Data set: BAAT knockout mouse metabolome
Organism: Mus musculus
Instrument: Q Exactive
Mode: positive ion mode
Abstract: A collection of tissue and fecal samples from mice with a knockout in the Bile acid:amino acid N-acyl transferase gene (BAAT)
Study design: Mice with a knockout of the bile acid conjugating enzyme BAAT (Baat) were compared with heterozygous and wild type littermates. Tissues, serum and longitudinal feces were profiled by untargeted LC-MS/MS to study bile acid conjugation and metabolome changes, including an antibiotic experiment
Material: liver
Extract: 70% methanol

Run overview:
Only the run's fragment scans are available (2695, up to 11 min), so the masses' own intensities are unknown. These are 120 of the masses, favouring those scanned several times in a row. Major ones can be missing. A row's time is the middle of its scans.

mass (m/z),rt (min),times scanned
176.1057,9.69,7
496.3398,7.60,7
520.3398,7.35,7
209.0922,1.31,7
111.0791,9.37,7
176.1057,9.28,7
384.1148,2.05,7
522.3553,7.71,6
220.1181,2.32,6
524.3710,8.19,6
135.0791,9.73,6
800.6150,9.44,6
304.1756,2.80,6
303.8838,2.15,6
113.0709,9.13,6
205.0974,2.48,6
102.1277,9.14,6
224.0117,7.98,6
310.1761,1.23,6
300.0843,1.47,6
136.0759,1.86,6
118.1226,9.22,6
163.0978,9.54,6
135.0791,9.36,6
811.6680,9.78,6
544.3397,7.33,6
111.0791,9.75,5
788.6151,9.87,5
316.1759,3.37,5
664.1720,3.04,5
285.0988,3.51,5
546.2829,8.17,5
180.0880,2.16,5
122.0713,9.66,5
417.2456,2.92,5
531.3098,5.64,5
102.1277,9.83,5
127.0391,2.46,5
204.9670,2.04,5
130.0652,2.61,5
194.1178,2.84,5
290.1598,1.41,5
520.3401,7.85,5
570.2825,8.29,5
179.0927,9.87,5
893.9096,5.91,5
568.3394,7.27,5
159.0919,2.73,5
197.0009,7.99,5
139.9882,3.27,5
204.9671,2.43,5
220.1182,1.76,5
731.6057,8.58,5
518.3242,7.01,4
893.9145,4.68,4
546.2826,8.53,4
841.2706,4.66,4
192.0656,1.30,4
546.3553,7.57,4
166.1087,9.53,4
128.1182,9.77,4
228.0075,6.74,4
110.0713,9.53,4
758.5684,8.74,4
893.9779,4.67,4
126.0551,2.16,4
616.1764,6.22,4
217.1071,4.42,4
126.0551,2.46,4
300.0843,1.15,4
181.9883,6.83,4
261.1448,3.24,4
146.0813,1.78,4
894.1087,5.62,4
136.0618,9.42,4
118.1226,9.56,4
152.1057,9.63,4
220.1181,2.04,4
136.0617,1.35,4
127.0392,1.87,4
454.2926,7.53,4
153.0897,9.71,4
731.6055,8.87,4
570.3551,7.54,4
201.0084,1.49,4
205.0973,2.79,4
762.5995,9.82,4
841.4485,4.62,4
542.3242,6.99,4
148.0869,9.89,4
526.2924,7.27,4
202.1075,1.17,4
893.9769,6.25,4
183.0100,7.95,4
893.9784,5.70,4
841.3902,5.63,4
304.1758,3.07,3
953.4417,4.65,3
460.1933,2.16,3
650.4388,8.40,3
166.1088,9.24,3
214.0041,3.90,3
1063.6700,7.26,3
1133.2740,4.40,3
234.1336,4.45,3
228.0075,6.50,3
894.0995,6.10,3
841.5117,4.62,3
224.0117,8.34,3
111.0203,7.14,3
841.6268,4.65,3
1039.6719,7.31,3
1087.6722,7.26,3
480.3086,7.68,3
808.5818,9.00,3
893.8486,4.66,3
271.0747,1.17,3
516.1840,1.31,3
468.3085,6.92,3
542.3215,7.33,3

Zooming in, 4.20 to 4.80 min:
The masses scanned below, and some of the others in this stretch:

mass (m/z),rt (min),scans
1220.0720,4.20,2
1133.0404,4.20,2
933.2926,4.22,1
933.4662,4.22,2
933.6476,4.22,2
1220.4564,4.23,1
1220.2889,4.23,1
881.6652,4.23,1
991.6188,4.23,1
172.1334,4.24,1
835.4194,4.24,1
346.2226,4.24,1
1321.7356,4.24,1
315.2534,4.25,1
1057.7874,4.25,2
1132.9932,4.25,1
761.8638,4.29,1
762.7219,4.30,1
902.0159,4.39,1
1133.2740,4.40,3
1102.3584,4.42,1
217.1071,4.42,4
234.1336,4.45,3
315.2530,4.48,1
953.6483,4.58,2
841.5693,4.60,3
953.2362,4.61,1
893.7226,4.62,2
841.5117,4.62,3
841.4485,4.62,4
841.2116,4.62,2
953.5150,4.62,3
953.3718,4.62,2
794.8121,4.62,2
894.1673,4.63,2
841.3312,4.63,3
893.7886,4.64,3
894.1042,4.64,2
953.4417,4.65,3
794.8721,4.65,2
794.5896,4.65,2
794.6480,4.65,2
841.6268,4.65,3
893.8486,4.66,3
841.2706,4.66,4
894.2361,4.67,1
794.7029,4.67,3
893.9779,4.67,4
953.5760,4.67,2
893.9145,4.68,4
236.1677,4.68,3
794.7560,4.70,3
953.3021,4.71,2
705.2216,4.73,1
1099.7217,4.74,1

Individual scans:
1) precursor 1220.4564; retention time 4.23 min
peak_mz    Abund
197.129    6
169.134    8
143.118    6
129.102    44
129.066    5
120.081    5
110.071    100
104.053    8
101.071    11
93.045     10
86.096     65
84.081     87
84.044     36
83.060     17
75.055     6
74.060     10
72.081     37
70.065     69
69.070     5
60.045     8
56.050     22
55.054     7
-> Low-mass fragments fit 169.134 C9H17N2O+, 143.118 C7H15N2O+, 129.066 C5H9N2O2+, 110.071 C5H8N3+, 101.071 C4H9N2O+, 93.045 C5H5N2+, 86.096 C5H12N+, 84.081 C5H10N+, 84.044 C4H6NO+, 83.060 C4H7N2+, 75.055 C2H7N2O+, 74.060 C3H8NO+, 72.081 C4H10N+, 70.065 C4H8N+, 69.070 C5H9+, 60.045 C2H6NO+, 56.050 C3H6N+, 55.054 C4H7+.

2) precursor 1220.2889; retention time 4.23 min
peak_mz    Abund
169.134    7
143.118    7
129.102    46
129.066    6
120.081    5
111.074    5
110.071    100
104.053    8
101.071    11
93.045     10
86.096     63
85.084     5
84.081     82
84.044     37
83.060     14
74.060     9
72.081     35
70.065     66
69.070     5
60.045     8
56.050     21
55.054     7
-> Low-mass fragments fit 169.134 C9H17N2O+, 143.118 C7H15N2O+, 129.066 C5H9N2O2+, 110.071 C5H8N3+, 101.071 C4H9N2O+, 93.045 C5H5N2+, 86.096 C5H12N+, 84.081 C5H10N+, 84.044 C4H6NO+, 83.060 C4H7N2+, 74.060 C3H8NO+, 72.081 C4H10N+, 70.065 C4H8N+, 69.070 C5H9+, 60.045 C2H6NO+, 56.050 C3H6N+, 55.054 C4H7+.

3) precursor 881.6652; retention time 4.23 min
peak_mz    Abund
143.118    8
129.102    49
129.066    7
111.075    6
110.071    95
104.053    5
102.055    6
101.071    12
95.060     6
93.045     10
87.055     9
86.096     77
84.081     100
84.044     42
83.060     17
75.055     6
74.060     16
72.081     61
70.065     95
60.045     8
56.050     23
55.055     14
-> Low-mass fragments fit 143.118 C7H15N2O+, 129.066 C5H9N2O2+, 110.071 C5H8N3+, 102.055 C4H8NO2+, 101.071 C4H9N2O+, 95.060 C5H7N2+, 93.045 C5H5N2+, 87.055 C3H7N2O+, 86.096 C5H12N+, 84.081 C5H10N+, 84.044 C4H6NO+, 83.060 C4H7N2+, 75.055 C2H7N2O+, 74.060 C3H8NO+, 72.081 C4H10N+, 70.065 C4H8N+, 60.045 C2H6NO+, 56.050 C3H6N+, 55.055 C4H7+.

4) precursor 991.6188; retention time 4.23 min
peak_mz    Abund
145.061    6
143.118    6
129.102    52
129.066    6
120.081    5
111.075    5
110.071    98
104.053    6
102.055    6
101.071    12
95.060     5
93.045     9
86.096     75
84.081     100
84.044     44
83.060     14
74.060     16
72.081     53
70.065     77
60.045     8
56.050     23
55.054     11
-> Likely formula C24H41N5O6 ([2M+H]+, ion C48H83N10O12+). This ion alone may not settle the call.
Peak assignments:
- 145.061 = C5H9N2O3+
- 143.118 = C7H15N2O+
- 129.066 = C5H9N2O2+
- 110.071 = C5H8N3+
- 102.055 = C4H8NO2+
- 101.071 = C4H9N2O+
- 95.060 = C5H7N2+
- 93.045 = C5H5N2+
- 86.096 = C5H12N+
- 84.081 = C5H10N+
- 84.044 = C4H6NO+
- 83.060 = C4H7N2+
- 74.060 = C3H8NO+
- 72.081 = C4H10N+
- 70.065 = C4H8N+
- 60.045 = C2H6NO+
- 56.050 = C3H6N+
- 55.054 = C4H7+

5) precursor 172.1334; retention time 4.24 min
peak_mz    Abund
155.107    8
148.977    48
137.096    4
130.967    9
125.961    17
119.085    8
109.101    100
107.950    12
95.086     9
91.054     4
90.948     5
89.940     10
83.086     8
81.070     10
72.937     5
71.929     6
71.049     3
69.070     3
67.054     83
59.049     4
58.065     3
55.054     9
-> Likely formula C9H14O2 ([M+NH4]+, ion C9H18NO2+).
Peak assignments:
- 155.107 = C9H15O2+ (loss of NH3)
- 137.096 = C9H13O+ (loss of H2O + NH3)
- 119.085 = C9H11+ (loss of 2 H2O + NH3)
- 109.101 = C8H13+ (loss of CH5NO2)
- 95.086 = C7H11+ (loss of C2H7NO2)
- 83.086 = C6H11+ (loss of C3H7NO2)
- 81.070 = C6H9+ (loss of C3H9NO2)
- 67.054 = C5H7+
- 59.049 = C3H7O+
- 55.054 = C4H7+

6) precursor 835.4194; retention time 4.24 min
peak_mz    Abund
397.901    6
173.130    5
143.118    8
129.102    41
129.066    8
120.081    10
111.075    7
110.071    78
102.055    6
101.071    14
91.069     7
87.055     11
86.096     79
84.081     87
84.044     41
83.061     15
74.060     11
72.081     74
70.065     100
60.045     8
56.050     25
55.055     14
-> Ion formula probably C36H60N8NaO13+. This ion alone may not settle the call.
Peak assignments:
- 143.118 = C7H15N2O+
- 129.066 = C5H9N2O2+
- 110.071 = C5H8N3+
- 102.055 = C4H8NO2+
- 101.071 = C4H9N2O+
- 87.055 = C3H7N2O+
- 86.096 = C5H12N+
- 84.081 = C5H10N+
- 84.044 = C4H6NO+
- 83.061 = C4H7N2+
- 74.060 = C3H8NO+
- 72.081 = C4H10N+
- 70.065 = C4H8N+
- 60.045 = C2H6NO+
- 56.050 = C3H6N+
- 55.055 = C4H7+

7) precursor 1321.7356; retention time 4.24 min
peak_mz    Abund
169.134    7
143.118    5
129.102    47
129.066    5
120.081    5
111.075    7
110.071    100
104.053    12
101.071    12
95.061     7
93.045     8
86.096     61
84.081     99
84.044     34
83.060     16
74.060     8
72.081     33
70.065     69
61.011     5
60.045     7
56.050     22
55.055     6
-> Low-mass fragments fit 169.134 C9H17N2O+, 143.118 C7H15N2O+, 129.066 C5H9N2O2+, 110.071 C5H8N3+, 101.071 C4H9N2O+, 95.061 C5H7N2+, 93.045 C5H5N2+, 86.096 C5H12N+, 84.081 C5H10N+, 84.044 C4H6NO+, 83.060 C4H7N2+, 74.060 C3H8NO+, 72.081 C4H10N+, 70.065 C4H8N+, 60.045 C2H6NO+, 56.050 C3H6N+, 55.055 C4H7+.

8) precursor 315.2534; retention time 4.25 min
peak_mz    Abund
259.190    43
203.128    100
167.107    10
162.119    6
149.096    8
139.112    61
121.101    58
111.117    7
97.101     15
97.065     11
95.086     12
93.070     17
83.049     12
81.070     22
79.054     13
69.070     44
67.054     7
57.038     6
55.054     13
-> Neutral formula C18H34O4 ([M+H]+); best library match Dibutyl sebacate, SMILES CCCCOC(=O)CCCCCCCCC(=O)OCCCC.
Peak assignments:
- 259.190 = C14H27O4+ (piece *OC(=O)CCCCCCCCC(=O)OCCCC)
- 203.128 = C10H19O4+
- 167.107 = C10H15O2+
- 149.096 = C10H13O+
- 139.112 = C9H15O+
- 121.101 = C9H13+
- 111.117 = C8H15+
- 97.101 = C7H13+
- 97.065 = C6H9O+
- 95.086 = C7H11+
- 93.070 = C7H9+
- 83.049 = C5H7O+
- 81.070 = C6H9+
- 79.054 = C6H7+
- 69.070 = C5H9+
- 67.054 = C5H7+
- 55.054 = C4H7+

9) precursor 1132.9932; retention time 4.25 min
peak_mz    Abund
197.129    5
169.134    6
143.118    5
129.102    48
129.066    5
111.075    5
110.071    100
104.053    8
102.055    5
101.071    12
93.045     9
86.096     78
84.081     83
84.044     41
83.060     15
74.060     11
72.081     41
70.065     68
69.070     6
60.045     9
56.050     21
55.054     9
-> Low-mass fragments fit 169.134 C9H17N2O+, 143.118 C7H15N2O+, 129.066 C5H9N2O2+, 110.071 C5H8N3+, 102.055 C4H8NO2+, 101.071 C4H9N2O+, 93.045 C5H5N2+, 86.096 C5H12N+, 84.081 C5H10N+, 84.044 C4H6NO+, 83.060 C4H7N2+, 74.060 C3H8NO+, 72.081 C4H10N+, 70.065 C4H8N+, 69.070 C5H9+, 60.045 C2H6NO+, 56.050 C3H6N+, 55.054 C4H7+.

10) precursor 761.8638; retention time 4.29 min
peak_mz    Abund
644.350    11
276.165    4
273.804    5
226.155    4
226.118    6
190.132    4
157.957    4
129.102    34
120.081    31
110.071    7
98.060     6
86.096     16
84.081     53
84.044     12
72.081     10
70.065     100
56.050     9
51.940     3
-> Low-mass fragments fit 110.071 C5H8N3+, 98.060 C5H8NO+, 86.096 C5H12N+, 84.081 C5H10N+, 84.044 C4H6NO+, 72.081 C4H10N+, 70.065 C4H8N+, 56.050 C3H6N+.

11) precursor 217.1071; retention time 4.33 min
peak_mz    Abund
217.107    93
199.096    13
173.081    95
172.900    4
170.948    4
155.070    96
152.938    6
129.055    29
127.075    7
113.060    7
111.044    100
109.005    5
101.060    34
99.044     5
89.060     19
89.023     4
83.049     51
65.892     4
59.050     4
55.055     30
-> The ion is C10H17O5+.
Peak assignments:
- 217.107 = precursor
- 199.096 = C10H15O4+ (loss of H2O)
- 173.081 = C8H13O4+ (loss of C2H4O)
- 155.070 = C8H11O3+ (loss of C2H6O2)
- 129.055 = C6H9O3+ (loss of C4H8O2)
- 127.075 = C7H11O2+ (loss of C3H6O3)
- 113.060 = C6H9O2+
- 111.044 = C6H7O2+
- 101.060 = C5H9O2+
- 99.044 = C5H7O2+
- 89.060 = C4H9O2+
- 89.023 = C3H5O3+
- 83.049 = C5H7O+
- 55.055 = C4H7+

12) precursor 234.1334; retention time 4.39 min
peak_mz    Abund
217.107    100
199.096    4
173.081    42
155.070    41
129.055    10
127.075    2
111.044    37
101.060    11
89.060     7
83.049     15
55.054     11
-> The ion is C10H20NO5+.
Peak assignments:
- 217.107 = C10H17O5+ (loss of NH3)
- 199.096 = C10H15O4+ (loss of H2O + NH3)
- 173.081 = C8H13O4+ (loss of C2H7NO)
- 155.070 = C8H11O3+
- 129.055 = C6H9O3+
- 111.044 = C6H7O2+
- 101.060 = C5H9O2+
- 89.060 = C4H9O2+
- 83.049 = C5H7O+
- 55.054 = C4H7+

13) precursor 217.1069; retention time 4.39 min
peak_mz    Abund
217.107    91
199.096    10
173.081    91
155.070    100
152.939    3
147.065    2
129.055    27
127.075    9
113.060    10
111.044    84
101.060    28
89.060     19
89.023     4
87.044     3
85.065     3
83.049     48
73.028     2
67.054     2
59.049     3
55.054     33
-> The ion is C10H17O5+.
Peak assignments:
- 217.107 = precursor
- 199.096 = C10H15O4+ (loss of H2O)
- 173.081 = C8H13O4+ (loss of C2H4O)
- 155.070 = C8H11O3+ (loss of C2H6O2)
- 129.055 = C6H9O3+ (loss of C4H8O2)
- 127.075 = C7H11O2+ (loss of C3H6O3)
- 113.060 = C6H9O2+
- 111.044 = C6H7O2+
- 101.060 = C5H9O2+
- 89.060 = C4H9O2+
- 89.023 = C3H5O3+
- 83.049 = C5H7O+
- 55.054 = C4H7+

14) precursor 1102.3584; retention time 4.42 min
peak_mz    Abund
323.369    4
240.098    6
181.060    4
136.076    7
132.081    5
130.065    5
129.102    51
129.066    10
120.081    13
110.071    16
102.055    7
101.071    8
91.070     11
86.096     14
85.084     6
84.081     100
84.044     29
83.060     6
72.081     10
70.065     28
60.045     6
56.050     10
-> Low-mass fragments fit 136.076 C8H10NO+, 129.066 C5H9N2O2+, 110.071 C5H8N3+, 102.055 C4H8NO2+, 101.071 C4H9N2O+, 86.096 C5H12N+, 84.081 C5H10N+, 84.044 C4H6NO+, 83.060 C4H7N2+, 72.081 C4H10N+, 70.065 C4H8N+, 60.045 C2H6NO+, 56.050 C3H6N+.

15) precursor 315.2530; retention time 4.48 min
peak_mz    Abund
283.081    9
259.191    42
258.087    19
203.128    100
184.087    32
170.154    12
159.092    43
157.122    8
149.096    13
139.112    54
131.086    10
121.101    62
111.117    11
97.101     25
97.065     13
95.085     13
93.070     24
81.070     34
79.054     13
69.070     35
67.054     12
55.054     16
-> [M+H]+ of C18H34O4. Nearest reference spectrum Dibutyl sebacate, CCCCOC(=O)CCCCCCCCC(=O)OCCCC; the fit is partial, so an isomer is as likely.
Peak assignments:
- 259.191 = C14H27O4+ (loss of C4H8)
- 203.128 = C10H19O4+
- 157.122 = C9H17O2+
- 149.096 = C10H13O+
- 139.112 = C9H15O+
- 131.086 = C10H11+
- 121.101 = C9H13+
- 111.117 = C8H15+
- 97.101 = C7H13+
- 97.065 = C6H9O+
- 95.085 = C7H11+
- 93.070 = C7H9+
- 81.070 = C6H9+
- 79.054 = C6H7+
- 69.070 = C5H9+
- 67.054 = C5H7+
- 55.054 = C4H7+

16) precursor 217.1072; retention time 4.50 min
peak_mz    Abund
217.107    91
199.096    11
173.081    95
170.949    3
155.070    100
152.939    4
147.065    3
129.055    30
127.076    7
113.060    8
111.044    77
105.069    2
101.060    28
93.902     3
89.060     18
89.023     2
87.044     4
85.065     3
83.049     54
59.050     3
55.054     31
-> The ion is C10H17O5+.
Peak assignments:
- 217.107 = precursor
- 199.096 = C10H15O4+ (loss of H2O)
- 173.081 = C8H13O4+ (loss of C2H4O)
- 155.070 = C8H11O3+ (loss of C2H6O2)
- 129.055 = C6H9O3+ (loss of C4H8O2)
- 127.076 = C7H11O2+ (loss of C3H6O3)
- 113.060 = C6H9O2+
- 111.044 = C6H7O2+
- 101.060 = C5H9O2+
- 89.060 = C4H9O2+
- 83.049 = C5H7O+
- 55.054 = C4H7+

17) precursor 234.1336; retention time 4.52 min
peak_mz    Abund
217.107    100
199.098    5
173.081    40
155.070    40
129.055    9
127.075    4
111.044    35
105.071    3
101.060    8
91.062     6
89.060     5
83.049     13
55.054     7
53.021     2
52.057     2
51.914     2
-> The ion is C10H20NO5+.
Peak assignments:
- 217.107 = C10H17O5+ (loss of NH3)
- 173.081 = C8H13O4+ (loss of C2H7NO)
- 155.070 = C8H11O3+
- 129.055 = C6H9O3+
- 127.075 = C7H11O2+
- 111.044 = C6H7O2+
- 101.060 = C5H9O2+
- 89.060 = C4H9O2+
- 83.049 = C5H7O+
- 55.054 = C4H7+

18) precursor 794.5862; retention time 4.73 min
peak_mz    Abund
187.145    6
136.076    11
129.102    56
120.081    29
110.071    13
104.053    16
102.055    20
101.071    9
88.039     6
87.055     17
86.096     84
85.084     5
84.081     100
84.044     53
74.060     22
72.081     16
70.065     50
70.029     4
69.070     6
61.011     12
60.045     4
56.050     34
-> Low-mass fragments fit 136.076 C8H10NO+, 110.071 C5H8N3+, 102.055 C4H8NO2+, 101.071 C4H9N2O+, 88.039 C3H6NO2+, 87.055 C3H7N2O+, 86.096 C5H12N+, 84.081 C5H10N+, 84.044 C4H6NO+, 74.060 C3H8NO+, 72.081 C4H10N+, 70.065 C4H8N+, 69.070 C5H9+, 56.050 C3H6N+.

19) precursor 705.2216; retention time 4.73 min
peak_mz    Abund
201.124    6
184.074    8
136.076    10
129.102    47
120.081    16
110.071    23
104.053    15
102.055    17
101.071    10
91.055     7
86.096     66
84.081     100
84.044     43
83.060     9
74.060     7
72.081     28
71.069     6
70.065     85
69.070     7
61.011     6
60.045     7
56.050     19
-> Low-mass fragments fit 136.076 C8H10NO+, 110.071 C5H8N3+, 102.055 C4H8NO2+, 101.071 C4H9N2O+, 91.055 C7H7+, 86.096 C5H12N+, 84.081 C5H10N+, 84.044 C4H6NO+, 83.060 C4H7N2+, 74.060 C3H8NO+, 72.081 C4H10N+, 70.065 C4H8N+, 69.070 C5H9+, 60.045 C2H6NO+, 56.050 C3H6N+.

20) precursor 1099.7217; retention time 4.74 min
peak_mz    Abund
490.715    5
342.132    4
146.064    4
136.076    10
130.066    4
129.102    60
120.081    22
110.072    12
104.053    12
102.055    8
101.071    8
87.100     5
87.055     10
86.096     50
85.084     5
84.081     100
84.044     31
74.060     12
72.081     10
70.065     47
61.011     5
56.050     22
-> Low-mass fragments fit 136.076 C8H10NO+, 102.055 C4H8NO2+, 101.071 C4H9N2O+, 87.055 C3H7N2O+, 86.096 C5H12N+, 84.081 C5H10N+, 84.044 C4H6NO+, 74.060 C3H8NO+, 72.081 C4H10N+, 70.065 C4H8N+, 56.050 C3H6N+.

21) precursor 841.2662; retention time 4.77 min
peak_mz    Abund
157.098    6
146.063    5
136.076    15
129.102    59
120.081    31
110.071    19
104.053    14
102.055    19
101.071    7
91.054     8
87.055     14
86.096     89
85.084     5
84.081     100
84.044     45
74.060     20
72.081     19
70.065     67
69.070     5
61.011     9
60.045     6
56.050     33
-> Low-mass fragments fit 157.098 C7H13N2O2+, 136.076 C8H10NO+, 110.071 C5H8N3+, 102.055 C4H8NO2+, 101.071 C4H9N2O+, 91.054 C7H7+, 87.055 C3H7N2O+, 86.096 C5H12N+, 84.081 C5H10N+, 84.044 C4H6NO+, 74.060 C3H8NO+, 72.081 C4H10N+, 70.065 C4H8N+, 69.070 C5H9+, 60.045 C2H6NO+, 56.050 C3H6N+.

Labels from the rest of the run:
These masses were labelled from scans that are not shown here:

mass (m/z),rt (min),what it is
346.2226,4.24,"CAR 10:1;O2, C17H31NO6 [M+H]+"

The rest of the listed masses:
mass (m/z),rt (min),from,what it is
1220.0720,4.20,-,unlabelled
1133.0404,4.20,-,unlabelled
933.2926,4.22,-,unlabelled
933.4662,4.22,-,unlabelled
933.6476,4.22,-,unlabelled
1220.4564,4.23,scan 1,unlabelled
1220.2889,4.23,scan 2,unlabelled
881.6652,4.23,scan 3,unlabelled
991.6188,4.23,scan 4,probably C24H41N5O6 [2M+H]+
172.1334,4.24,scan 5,probably C9H14O2 [M+NH4]+
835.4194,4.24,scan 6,tentatively C36H60N8NaO13+
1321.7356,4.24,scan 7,unlabelled
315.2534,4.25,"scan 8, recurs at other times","putatively Dibutyl sebacate, C18H34O4 [M+H]+, usually a lab contaminant (perhaps background, or a peak's tail)"
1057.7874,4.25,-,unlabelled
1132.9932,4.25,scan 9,unlabelled
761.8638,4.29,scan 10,unlabelled
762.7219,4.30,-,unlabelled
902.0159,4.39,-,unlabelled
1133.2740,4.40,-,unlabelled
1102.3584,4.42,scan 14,unlabelled
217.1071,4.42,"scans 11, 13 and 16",C10H17O5+
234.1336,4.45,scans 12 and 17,C10H20NO5+
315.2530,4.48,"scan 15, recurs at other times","tentatively Dibutyl sebacate or an isomer, C18H34O4 [M+H]+, usually a lab contaminant (perhaps background, or a peak's tail)"
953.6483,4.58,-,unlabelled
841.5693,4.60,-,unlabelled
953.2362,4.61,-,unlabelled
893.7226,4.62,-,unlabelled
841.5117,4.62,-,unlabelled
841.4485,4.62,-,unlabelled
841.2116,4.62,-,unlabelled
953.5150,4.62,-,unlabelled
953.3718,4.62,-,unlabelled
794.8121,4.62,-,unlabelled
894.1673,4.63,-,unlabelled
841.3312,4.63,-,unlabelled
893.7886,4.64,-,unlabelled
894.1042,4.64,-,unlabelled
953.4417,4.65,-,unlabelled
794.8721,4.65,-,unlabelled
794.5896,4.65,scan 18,unlabelled
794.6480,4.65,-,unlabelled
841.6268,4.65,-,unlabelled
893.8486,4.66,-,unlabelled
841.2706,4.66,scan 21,unlabelled
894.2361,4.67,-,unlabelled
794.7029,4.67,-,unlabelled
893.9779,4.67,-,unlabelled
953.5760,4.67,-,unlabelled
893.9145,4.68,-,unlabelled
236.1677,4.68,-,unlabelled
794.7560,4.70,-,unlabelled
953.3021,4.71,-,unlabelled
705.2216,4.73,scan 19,unlabelled
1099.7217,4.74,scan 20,unlabelled